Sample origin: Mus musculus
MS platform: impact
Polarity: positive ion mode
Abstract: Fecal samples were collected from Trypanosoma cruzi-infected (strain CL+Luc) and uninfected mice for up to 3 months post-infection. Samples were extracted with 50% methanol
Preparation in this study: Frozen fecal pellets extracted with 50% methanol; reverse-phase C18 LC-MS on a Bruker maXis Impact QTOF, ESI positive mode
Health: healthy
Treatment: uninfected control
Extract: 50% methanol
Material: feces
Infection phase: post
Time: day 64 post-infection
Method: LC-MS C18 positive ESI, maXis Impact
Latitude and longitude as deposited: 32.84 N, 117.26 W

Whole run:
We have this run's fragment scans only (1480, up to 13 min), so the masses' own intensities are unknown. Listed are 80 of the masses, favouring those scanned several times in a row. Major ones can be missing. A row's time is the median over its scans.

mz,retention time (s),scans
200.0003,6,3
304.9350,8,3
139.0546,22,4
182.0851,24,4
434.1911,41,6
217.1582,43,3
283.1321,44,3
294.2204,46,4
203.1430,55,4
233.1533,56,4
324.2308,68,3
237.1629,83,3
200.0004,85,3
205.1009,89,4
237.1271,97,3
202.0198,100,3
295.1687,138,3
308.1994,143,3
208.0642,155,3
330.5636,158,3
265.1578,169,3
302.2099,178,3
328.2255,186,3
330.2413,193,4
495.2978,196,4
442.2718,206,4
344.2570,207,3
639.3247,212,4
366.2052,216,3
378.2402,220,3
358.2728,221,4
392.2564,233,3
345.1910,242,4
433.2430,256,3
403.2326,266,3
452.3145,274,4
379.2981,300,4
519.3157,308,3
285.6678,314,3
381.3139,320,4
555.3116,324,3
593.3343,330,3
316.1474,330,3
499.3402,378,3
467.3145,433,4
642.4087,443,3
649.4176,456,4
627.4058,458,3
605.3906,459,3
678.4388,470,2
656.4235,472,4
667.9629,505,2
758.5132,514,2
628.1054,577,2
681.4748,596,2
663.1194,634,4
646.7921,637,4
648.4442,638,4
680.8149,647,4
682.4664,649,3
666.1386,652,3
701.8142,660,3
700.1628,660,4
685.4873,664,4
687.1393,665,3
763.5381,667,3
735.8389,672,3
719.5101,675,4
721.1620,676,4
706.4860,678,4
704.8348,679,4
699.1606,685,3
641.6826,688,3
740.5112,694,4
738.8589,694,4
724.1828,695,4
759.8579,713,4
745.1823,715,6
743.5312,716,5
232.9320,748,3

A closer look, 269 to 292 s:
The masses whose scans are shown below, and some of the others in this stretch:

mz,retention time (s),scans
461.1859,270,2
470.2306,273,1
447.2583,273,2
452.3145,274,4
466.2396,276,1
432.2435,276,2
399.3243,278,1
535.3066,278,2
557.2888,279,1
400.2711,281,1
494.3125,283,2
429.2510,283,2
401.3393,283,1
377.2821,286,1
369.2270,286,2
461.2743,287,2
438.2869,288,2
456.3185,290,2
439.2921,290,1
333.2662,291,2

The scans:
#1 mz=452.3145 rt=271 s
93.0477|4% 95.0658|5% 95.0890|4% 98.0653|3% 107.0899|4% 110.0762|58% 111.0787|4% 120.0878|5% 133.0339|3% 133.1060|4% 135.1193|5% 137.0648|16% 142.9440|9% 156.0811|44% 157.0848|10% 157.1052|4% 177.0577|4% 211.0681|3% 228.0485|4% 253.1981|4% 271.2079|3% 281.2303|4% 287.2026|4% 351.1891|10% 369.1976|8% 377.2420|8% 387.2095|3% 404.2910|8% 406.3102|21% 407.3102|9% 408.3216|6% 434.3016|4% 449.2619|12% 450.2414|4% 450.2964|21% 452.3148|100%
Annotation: Composition C24H42N3O5+; not identified further.

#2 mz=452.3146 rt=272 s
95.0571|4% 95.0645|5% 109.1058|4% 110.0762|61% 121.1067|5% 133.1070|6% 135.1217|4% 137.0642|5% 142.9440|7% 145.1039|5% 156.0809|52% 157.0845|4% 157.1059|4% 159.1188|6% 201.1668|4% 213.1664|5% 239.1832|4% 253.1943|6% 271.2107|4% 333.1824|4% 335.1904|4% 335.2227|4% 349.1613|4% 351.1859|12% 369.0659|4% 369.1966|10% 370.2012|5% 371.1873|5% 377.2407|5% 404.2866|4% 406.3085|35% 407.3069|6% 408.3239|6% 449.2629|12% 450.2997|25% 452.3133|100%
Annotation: Composition C24H42N3O5+; not identified further. This scan alone may not settle the call.

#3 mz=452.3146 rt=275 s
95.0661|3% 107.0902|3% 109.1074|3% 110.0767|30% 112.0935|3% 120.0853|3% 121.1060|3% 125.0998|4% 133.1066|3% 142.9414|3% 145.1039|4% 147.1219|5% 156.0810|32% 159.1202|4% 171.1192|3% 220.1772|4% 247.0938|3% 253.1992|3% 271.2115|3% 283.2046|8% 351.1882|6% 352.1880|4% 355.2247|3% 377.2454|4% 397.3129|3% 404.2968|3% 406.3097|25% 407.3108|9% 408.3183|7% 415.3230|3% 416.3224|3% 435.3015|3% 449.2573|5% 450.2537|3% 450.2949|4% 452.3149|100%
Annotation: Tentative composition C24H42N3O5+.

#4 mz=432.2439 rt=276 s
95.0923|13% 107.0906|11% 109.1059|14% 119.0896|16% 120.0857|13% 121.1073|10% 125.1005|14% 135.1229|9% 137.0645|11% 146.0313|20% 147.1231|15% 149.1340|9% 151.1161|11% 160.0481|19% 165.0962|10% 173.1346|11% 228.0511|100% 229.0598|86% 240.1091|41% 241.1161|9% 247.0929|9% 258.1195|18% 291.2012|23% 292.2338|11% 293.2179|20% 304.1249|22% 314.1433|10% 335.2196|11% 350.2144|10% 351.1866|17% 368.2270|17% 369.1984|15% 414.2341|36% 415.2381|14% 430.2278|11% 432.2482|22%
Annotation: Neutral losses: H2O to 414.2341, CH2O2 + H2O to 368.2270.

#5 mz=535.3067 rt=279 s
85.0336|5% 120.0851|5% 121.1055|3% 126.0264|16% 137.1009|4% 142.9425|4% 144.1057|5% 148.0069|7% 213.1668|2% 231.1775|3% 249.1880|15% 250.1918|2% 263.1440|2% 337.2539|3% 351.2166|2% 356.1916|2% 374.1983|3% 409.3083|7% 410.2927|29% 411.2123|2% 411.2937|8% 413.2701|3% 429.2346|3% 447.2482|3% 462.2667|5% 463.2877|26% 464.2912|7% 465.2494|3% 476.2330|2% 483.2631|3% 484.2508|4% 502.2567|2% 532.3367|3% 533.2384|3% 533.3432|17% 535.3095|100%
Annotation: C25H47N2O8S+; most likely C25H46N2O8S as [M+H]+. No structure assigned. This scan alone may not settle the call. Estimated probability 0.75.
Annotated peaks:
- 120.0851: C5H14NS+
- 148.0069: C4H6NO3S+
- 356.1916: C18H30NO4S+
- 374.1983: C18H32NO5S+
- 429.2346: C22H37O6S+
- 463.2877: C22H43N2O6S+ (C3H4O2 lost)
- 476.2330: C22H38NO8S+ (C3H9N lost)
- 535.3095: precursor
Chance of each structure for C25H46N2O8S [M+H]+:
- C[N+](C)(C)CC(CC(=O)[O-])OC(=O)CCCCCCCC=CCCCCCC(=O)NCCS(=O)(=O)O (in silico) 16%
- none of these 84%

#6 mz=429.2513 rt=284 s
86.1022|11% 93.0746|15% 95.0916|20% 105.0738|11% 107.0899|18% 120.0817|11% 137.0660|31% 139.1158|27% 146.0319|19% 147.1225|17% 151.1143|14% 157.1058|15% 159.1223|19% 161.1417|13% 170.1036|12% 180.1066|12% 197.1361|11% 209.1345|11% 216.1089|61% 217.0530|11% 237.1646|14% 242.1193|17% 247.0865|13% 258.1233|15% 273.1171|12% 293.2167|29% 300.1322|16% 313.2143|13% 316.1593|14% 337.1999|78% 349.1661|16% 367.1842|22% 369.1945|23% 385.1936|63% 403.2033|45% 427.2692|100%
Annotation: Tentative composition C23H33N4O4+. This spectrum alone may not be enough to confirm it.

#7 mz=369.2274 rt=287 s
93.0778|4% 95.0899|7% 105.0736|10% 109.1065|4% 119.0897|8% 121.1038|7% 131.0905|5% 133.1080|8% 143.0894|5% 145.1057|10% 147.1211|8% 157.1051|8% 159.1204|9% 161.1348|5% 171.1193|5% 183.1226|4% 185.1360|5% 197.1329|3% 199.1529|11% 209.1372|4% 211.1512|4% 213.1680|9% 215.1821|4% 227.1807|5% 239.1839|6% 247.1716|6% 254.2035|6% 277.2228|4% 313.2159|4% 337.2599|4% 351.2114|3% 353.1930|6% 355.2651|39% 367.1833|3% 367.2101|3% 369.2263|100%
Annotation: Composition C18H34NaO6+; not identified further. Another ion of the same compound would help confirm this.

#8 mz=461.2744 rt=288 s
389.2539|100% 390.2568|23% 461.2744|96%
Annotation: C21H42NaO9+; most likely C21H42O9 as [M+Na]+. No structure assigned. Estimated probability 0.78.
Chance of each structure for C21H42O9 [M+Na]+:
- CC(O)COC(C)COC(C)COC(C)COC(C)COC(C)COCCC(=O)O 24%
- CC(O)COC(C)COC(C)COC(C)COC(C)COC(C)COC(C)C(=O)O (in silico) 11%
- none of these 65%

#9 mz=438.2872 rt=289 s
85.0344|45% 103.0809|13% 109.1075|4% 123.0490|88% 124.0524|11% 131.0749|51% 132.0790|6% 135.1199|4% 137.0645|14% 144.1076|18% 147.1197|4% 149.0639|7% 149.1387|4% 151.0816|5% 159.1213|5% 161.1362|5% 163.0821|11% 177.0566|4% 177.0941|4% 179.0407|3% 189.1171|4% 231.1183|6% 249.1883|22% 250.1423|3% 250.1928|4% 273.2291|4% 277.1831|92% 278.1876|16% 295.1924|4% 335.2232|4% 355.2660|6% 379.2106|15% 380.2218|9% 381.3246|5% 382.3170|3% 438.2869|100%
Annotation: Tentative composition C24H40NO6+. This scan alone may not settle the call.

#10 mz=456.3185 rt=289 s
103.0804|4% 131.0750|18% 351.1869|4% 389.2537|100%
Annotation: Comes out with scan 8, and together they fit one molecule, C21H42O9, as [M+Na]+ there and [M+NH4]+ here. The ion is then C21H46NO9+.

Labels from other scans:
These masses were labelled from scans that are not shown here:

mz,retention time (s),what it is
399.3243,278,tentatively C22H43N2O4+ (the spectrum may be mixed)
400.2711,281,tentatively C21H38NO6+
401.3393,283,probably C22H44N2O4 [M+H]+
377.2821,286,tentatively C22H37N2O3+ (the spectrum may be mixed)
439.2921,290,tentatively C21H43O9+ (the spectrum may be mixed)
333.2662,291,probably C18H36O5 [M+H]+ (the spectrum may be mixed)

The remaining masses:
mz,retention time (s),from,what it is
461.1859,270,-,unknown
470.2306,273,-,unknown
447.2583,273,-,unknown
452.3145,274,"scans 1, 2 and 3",probably C24H42N3O5+
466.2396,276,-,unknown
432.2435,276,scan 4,unknown
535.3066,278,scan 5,probably C25H46N2O8S [M+H]+
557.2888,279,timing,probably [M+Na]+ of the molecule that gives 535.3066 (C25H46N2O8S)
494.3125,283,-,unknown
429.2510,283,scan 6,tentatively C23H33N4O4+
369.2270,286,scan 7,probably C18H34NaO6+
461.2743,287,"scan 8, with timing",probably [M+Na]+ of the molecule that gives 456.3185 (C21H42O9)
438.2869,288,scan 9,tentatively C24H40NO6+
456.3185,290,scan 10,probably C21H42O9 [M+NH4]+

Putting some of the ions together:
- At 278 s, 2 masses probably come from one molecule, C25H46N2O8S: 535.3066 [M+H]+ and 557.2888 [M+Na]+.
- At 290 s, 2 masses probably come from one molecule, C21H42O9: 456.3185 [M+NH4]+ and 461.2743 [M+Na]+.